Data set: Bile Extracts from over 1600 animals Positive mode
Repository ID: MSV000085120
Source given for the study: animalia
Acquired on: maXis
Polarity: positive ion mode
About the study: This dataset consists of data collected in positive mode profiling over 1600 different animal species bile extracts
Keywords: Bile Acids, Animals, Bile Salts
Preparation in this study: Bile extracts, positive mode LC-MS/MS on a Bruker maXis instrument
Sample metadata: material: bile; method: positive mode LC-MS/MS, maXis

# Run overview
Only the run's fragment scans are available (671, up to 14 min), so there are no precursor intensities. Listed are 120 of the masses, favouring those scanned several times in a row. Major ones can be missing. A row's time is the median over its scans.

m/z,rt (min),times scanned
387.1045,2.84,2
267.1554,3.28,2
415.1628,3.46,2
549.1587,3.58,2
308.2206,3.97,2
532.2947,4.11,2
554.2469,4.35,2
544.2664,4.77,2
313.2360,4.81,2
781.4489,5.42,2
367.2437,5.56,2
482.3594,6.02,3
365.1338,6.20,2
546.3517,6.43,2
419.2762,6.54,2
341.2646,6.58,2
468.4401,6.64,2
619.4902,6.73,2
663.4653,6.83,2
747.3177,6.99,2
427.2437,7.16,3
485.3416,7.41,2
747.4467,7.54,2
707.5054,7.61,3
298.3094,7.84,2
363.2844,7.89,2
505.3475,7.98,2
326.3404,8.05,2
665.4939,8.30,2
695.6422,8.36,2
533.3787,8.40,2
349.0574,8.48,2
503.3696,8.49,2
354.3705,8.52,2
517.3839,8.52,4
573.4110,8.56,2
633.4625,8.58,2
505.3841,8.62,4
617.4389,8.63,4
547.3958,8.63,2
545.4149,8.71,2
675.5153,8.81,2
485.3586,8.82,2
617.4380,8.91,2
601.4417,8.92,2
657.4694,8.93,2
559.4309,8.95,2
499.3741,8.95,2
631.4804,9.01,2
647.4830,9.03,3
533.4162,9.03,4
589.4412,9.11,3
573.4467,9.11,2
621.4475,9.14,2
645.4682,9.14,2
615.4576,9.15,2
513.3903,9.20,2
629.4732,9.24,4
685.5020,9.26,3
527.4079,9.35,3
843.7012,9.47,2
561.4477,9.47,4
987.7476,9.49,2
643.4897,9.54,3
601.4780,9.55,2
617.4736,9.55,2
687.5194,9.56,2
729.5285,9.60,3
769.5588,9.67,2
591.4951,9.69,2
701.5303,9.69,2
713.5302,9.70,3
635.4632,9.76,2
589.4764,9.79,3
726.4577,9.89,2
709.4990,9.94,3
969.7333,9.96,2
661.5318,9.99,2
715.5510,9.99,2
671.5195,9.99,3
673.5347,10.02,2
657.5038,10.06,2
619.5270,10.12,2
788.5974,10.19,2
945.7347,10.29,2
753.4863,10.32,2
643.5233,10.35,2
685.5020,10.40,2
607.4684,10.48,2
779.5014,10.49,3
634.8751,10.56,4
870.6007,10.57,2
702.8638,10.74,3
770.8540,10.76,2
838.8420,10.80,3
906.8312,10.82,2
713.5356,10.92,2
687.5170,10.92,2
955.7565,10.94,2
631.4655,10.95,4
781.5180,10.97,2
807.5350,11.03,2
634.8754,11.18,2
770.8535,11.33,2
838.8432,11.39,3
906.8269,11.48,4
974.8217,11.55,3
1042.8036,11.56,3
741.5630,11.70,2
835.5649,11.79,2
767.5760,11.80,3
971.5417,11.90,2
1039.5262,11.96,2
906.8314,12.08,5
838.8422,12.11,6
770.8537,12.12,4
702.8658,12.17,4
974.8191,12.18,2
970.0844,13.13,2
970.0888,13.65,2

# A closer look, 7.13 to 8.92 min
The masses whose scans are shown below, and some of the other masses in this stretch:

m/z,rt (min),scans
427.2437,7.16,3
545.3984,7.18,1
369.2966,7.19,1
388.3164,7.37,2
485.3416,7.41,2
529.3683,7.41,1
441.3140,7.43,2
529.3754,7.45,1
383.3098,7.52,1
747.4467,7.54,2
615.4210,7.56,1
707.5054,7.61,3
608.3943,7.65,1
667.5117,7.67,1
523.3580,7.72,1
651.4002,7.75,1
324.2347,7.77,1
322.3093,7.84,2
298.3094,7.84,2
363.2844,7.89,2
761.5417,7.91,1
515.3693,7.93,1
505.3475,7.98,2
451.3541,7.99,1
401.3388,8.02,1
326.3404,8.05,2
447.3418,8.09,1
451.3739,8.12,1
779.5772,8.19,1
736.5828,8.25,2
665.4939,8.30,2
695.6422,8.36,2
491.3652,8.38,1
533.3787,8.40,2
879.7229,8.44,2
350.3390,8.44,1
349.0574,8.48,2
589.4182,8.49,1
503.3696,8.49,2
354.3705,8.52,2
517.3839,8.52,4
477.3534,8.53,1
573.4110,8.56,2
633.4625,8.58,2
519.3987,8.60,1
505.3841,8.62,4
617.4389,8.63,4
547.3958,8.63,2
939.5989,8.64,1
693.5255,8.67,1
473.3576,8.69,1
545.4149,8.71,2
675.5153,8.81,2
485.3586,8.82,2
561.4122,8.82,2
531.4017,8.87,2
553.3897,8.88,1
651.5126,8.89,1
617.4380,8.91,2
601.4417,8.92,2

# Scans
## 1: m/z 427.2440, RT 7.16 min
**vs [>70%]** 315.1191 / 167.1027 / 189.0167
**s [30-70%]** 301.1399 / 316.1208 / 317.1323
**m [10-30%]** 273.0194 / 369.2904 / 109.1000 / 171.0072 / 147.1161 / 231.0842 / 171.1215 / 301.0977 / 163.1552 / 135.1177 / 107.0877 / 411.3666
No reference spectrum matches. No formula scored well. Small ions: 163.1552 C6H19N4O+, 135.1177 C10H15+.

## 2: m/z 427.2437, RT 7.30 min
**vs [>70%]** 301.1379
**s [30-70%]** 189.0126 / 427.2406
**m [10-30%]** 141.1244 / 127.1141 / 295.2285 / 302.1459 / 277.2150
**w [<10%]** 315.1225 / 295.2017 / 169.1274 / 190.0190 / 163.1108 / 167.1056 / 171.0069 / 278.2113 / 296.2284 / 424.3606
Ion formula probably C24H36NaO5+. Estimated probability 0.81.
Peak formulas, by exact mass: 163.1108: C11H15O+; 167.1056: C10H15O2+; 295.2017: C19H28NaO+; 295.2285: C18H31O3+; 301.1379: C16H22NaO4+; 315.1225: C16H20NaO5+; 427.2406: precursor
Possible structures for C24H36O5 [M+Na]+ (probability): 2-O-octanoyl 1-O-octyl benzene-1,2-dicarboxylate, CCCCCCCCOC(=O)c1ccccc1C(=O)OC(=O)CCCCCCC, p=38%; other, p=62%

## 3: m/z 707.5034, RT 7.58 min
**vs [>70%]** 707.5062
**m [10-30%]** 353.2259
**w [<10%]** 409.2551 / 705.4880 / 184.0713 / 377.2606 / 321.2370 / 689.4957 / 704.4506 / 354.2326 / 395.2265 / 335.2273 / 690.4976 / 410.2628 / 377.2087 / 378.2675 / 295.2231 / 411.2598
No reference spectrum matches. Tentative formulas, best first: C36H71N2O11+, score 0.21. Mass differences fit H2O to 689.4957.

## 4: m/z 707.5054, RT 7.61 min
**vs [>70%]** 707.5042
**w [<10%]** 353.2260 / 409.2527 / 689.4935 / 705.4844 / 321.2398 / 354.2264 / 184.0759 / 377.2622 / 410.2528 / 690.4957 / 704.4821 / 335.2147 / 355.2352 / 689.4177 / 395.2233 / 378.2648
Ion formula probably C39H72NaO9+.
Peak formulas, by exact mass: 355.2352: C16H35O8+; 377.2622: C21H38NaO4+; 395.2233: C18H35O9+; 409.2527: C21H38NaO6+; 689.4935: C39H70NaO8+; 707.5042: precursor

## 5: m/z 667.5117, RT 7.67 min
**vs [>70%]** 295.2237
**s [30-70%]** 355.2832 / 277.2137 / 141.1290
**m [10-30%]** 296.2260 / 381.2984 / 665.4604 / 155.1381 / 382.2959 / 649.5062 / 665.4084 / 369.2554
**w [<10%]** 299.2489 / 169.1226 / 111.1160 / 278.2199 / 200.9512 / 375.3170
Ion formula probably C39H71O8+. Estimated probability 0.81.
Peak formulas, by exact mass: 111.1160: C8H15+; 169.1226: C10H17O2+; 277.2137: C18H29O2+; 295.2237: C18H31O3+; 355.2832: C21H39O4+; 381.2984: C23H41O4+; 649.5062: C39H69O7+

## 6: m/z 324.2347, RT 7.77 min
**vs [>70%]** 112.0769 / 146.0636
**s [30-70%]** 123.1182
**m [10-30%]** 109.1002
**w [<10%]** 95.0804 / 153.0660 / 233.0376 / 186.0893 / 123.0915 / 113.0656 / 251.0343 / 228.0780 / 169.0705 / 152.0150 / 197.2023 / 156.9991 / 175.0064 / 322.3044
Ion formula probably C19H34NOS+. Estimated probability 0.51.
Peak formulas, by exact mass: 109.1002: C8H13+; 112.0769: C6H10NO+; 123.1182: C9H15+; 146.0636: C6H12NOS+

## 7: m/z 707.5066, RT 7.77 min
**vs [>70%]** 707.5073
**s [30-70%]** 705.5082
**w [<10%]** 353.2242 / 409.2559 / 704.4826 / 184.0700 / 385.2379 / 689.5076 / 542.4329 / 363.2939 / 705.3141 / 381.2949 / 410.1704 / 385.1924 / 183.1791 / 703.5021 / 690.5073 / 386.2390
Composition C39H72NaO9+; not identified further. This scan alone may not settle the call.

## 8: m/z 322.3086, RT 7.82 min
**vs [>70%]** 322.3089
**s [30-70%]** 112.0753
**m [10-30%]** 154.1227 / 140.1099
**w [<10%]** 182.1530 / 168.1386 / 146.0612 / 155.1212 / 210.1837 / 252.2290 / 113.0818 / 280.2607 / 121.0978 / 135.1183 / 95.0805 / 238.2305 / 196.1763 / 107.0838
Ion formula probably C21H40NO+. Estimated probability 0.60.
Peak formulas, by exact mass: 107.0838: C8H11+; 112.0753: C6H10NO+; 154.1227: C9H16NO+; 168.1386: C10H18NO+; 182.1530: C11H20NO+; 210.1837: C13H24NO+; 280.2607: C18H34NO+; 322.3089: precursor

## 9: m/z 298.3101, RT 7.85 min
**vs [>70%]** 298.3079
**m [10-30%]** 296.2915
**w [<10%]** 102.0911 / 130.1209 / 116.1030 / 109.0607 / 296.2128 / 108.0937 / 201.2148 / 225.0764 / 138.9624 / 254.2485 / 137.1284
Composition C19H40NO+; not identified further.

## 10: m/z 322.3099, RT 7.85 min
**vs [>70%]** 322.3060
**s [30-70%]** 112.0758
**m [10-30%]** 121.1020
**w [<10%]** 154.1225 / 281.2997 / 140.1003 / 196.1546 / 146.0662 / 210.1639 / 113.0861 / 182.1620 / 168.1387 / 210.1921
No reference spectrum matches. Tentative formulas, best first: C21H40NO+, score 0.54. Top candidate: [M+H]+ of C21H39NO. If C21H40NO+: assigned product ions: 168.1387 C10H18NO+, 154.1225 C9H16NO+, 121.1020 C9H13+, 112.0758 C6H10NO+.

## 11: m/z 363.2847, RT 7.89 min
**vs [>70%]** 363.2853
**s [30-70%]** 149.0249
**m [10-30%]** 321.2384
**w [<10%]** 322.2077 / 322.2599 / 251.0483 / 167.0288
Ion formula probably C21H40NaO3+. Another ion of the same compound would help confirm this.

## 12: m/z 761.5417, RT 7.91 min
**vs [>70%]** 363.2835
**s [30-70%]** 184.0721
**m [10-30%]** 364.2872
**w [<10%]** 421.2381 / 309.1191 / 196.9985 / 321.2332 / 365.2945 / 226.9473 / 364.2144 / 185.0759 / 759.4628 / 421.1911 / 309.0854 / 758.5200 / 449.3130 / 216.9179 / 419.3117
A weak lead: PC 32:3;O, C40H74NO9P, [M+NH4]+. Estimated probability 0.52.
Peak formulas, by exact mass: 184.0721: C5H15NO4P+; 196.9985: C8H6O4P+; 421.2381: C20H38O7P+

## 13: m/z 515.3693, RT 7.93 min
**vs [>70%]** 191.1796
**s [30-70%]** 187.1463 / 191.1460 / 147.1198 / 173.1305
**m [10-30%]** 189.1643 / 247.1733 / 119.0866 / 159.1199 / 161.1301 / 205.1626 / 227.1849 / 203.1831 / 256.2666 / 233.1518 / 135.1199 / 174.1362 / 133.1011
Ion C32H51O5+, likely [M+H]+ of C32H50O5; structure open. This scan alone may not settle the call. Estimated probability 0.80.
Peak formulas, by exact mass: 119.0866: C9H11+; 133.1011: C10H13+; 173.1305: C13H17+; 187.1463: C14H19+; 189.1643: C14H21+; 191.1796: C14H23+; 233.1518: C15H21O2+
Possible structures for C32H50O5 [M+H]+ (probability): COC(=O)C12CCC(C(C)=O)C1C1CCC3C4(C)CCC(OC(C)=O)C(C)(C)C4CCC3(C)C1(C)CC2, p=12%; other, p=88%

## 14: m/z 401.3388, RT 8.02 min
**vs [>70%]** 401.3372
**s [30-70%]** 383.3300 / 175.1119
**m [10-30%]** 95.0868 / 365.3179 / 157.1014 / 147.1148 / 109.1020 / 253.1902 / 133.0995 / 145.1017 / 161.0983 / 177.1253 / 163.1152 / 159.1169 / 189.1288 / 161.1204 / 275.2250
Composition C27H45O2+; not identified further. Estimated probability 0.99. Likely class: Steroids and steroid derivatives.
Peak formulas, by exact mass: 95.0868: C7H11+; 109.1020: C8H13+; 133.0995: C10H13+; 145.1017: C11H13+; 157.1014: C12H13+; 159.1169: C12H15+; 175.1119: C12H15O+; 189.1288: C13H17O+; 365.3179: C27H41+; 383.3300: C27H43O+; 401.3372: precursor

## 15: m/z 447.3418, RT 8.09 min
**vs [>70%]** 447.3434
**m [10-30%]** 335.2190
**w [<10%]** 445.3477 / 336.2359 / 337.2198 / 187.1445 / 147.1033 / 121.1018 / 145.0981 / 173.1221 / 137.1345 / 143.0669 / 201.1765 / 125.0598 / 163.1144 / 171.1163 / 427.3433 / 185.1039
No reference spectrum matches. Tentative formulas, best first: C23H47N2O6+, score 0.11. Small ions: 121.1018 C9H13+.

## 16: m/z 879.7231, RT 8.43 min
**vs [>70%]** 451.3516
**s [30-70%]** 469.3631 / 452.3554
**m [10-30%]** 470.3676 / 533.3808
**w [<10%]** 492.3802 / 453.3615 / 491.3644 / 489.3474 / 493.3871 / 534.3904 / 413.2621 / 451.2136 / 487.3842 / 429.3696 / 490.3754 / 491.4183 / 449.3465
Ion formula probably C58H96NaO4+. Estimated probability 0.88. Likely class: Steroids and steroid derivatives.
Peak formulas, by exact mass: 451.3516: C29H48NaO2+
Possible structures for C29H48O2 [2M+Na]+ (probability): CCC(CCC(C)C1CCC2C3C(=O)C=C4CC(O)CCC4(C)C3CCC12C)C(C)C, p=27%; 6alpha-hydroxystigmast-4-en-3-one, CCC(CCC(C)C1CCC2C3CC(O)C4=CC(=O)CCC4(C)C3CCC12C)C(C)C, p=19%; CC(C)CCCC(C)C1CCC2(C)C3=C(CCC12C)C1(C)CCC(O)C(C)C1CC3=O, p=4%; other, p=50%

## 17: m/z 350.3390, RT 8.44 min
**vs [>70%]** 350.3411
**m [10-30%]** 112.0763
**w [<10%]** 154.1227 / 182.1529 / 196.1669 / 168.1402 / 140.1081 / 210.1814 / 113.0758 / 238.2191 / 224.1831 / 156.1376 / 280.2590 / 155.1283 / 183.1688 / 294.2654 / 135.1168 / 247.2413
Likely the lipid FA 18:1 amide of piperidine (C23H43NO, [M+H]+). Estimated probability 0.83.
Peak formulas, by exact mass: 112.0763: C6H10NO+; 135.1168: C10H15+; 140.1081: C8H14NO+; 154.1227: C9H16NO+; 156.1376: C9H18NO+; 182.1529: C11H20NO+; 247.2413: C18H31+; 350.3411: precursor

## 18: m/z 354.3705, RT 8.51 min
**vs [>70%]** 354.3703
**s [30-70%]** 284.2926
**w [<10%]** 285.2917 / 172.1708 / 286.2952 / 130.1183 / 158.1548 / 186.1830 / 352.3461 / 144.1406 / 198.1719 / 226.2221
Ion C23H48NO+, likely [M+H]+ of C23H47NO; structure open. This scan alone may not settle the call. Estimated probability 0.85.
Peak formulas, by exact mass: 172.1708: C10H22NO+; 284.2926: C18H38NO+; 354.3703: precursor

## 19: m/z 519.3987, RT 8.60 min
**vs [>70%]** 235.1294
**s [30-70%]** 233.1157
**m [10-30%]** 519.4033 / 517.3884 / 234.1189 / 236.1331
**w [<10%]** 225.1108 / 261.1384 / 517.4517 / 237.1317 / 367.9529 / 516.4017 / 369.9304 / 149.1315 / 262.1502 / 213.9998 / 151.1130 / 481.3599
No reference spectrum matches. Tentative formulas, best first: C27H55N2O7+, score 0.13.

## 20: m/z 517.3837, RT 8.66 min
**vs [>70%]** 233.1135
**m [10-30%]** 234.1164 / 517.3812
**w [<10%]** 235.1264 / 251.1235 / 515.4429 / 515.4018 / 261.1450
Ion C30H54NaO5+, likely [M+Na]+ of C30H54O5; structure open. Estimated probability 0.88.
Peak formulas, by exact mass: 233.1135: C12H18NaO3+; 517.3812: precursor

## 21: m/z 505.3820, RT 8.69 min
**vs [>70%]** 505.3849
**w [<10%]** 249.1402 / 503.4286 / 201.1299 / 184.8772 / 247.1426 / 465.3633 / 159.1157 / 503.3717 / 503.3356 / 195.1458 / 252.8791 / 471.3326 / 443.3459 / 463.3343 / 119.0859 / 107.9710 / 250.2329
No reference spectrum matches. No formula scored well. Mass differences fit C3H6 to 463.3343. Small ions: 119.0859 C9H11+.

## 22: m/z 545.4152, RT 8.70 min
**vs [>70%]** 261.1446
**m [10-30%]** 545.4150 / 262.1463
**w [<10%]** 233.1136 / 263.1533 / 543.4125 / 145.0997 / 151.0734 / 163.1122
Ion C32H58NaO5+, likely [M+Na]+ of C32H58O5; structure open. Estimated probability 0.88.
Peak formulas, by exact mass: 261.1446: C14H22NaO3+
Possible structures for C32H58O5 [M+Na]+ (probability): CCCCCCCCCCCCCCCCCC(=O)OC1CCC(C)C23OC(C)C(CC(O)C12C)C3O (in silico), p=4%; CCCCCCCCCCCCCCCCCC(=O)OC1CCC(O)C2CC(=O)OC(C)CCCCC12 (in silico), p=3%; CCCCCCCCCCCCCCCCCOC1OC2OC3(C)CCC4C(C)CCC(C1C)C24OO3 (in silico), p=3%; other, p=90%

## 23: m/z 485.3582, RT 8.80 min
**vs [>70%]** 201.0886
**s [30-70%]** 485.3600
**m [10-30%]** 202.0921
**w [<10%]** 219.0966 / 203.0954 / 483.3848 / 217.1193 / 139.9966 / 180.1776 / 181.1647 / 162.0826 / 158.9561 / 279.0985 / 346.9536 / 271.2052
Ion formula probably C31H49O4+. This scan alone may not settle the call. Some main peaks are unassigned, so the spectrum may be mixed.

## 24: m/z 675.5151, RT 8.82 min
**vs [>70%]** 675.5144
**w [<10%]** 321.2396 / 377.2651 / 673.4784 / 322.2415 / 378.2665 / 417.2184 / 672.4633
Ion formula probably C39H72NaO7+. Estimated probability 0.50.

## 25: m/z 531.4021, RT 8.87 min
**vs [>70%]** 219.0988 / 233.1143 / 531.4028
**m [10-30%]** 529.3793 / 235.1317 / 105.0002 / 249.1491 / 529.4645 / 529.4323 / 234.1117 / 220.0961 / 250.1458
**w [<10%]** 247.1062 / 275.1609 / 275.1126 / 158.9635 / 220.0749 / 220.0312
Ion formula probably C30H59O5S+. This scan alone may not settle the call. Some main peaks are unassigned, so the spectrum may be mixed.

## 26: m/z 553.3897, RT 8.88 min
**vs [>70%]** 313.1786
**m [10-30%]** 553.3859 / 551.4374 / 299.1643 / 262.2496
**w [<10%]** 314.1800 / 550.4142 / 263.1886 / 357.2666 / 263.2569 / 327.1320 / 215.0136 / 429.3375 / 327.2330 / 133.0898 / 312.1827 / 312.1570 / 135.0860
Ion formula probably C30H58NaO5S+. This scan alone may not settle the call. Estimated probability 0.69.
Peak formulas, by exact mass: 313.1786: C15H30NaO3S+; 429.3375: C25H49O3S+; 553.3859: precursor
Possible structures for C30H58O5S [M+Na]+ (probability): Didodecyl 3,3'-sulphinylbispropionate, CCCCCCCCCCCCOC(=O)CC[S+]([O-])CCC(=O)OCCCCCCCCCCCC, p=24%; other, p=76%

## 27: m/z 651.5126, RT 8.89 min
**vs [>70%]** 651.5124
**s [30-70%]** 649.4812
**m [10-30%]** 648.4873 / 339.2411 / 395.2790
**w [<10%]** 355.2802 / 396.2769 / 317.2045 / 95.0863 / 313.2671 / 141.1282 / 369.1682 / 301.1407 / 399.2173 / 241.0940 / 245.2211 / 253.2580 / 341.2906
Ion formula probably C39H71O7+. Another ion of the same compound would help confirm this.

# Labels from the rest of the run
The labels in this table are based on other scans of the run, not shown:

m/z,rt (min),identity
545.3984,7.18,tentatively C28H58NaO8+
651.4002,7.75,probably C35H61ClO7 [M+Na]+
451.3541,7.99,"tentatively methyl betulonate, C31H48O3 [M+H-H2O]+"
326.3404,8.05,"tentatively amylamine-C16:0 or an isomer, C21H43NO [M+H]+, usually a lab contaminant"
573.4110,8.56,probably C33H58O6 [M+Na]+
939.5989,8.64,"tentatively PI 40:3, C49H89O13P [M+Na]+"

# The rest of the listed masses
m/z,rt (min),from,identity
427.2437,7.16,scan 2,tentatively C24H36NaO5+
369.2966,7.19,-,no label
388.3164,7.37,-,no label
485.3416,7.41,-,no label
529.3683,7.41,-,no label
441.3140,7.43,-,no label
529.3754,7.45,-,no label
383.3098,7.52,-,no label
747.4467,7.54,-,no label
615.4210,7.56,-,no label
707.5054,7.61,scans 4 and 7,tentatively C39H72NaO9+
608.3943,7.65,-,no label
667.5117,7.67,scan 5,tentatively C39H71O8+
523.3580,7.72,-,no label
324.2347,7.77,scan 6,tentatively C19H34NOS+
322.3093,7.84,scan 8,tentatively C21H40NO+
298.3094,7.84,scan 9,probably C19H40NO+
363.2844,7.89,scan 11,tentatively C21H40NaO3+
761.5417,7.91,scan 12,"tentatively PC 32:3;O, C40H74NO9P [M+NH4]+"
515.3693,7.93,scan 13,probably C32H50O5 [M+H]+
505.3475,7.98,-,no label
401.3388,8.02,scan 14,C27H45O2+
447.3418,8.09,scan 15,no label
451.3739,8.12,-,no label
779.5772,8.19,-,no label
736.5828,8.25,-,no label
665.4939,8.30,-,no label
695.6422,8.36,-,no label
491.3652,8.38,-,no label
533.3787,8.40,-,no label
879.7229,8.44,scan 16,tentatively C58H96NaO4+
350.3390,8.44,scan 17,"likely FA 18:1 amide of piperidine, C23H43NO [M+H]+"
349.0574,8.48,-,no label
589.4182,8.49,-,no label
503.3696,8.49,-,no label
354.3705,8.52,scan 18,probably C23H47NO [M+H]+
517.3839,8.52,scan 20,probably C30H54O5 [M+Na]+
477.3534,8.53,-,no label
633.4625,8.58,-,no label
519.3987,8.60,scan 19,no label
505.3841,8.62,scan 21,no label
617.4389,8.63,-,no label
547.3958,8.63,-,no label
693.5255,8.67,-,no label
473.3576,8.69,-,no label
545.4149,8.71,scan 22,probably C32H58O5 [M+Na]+
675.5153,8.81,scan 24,tentatively C39H72NaO7+
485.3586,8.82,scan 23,tentatively C31H49O4+ (the spectrum may be mixed)
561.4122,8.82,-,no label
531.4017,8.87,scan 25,tentatively C30H59O5S+ (the spectrum may be mixed)
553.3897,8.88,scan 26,tentatively C30H58NaO5S+
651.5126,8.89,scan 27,tentatively C39H71O7+
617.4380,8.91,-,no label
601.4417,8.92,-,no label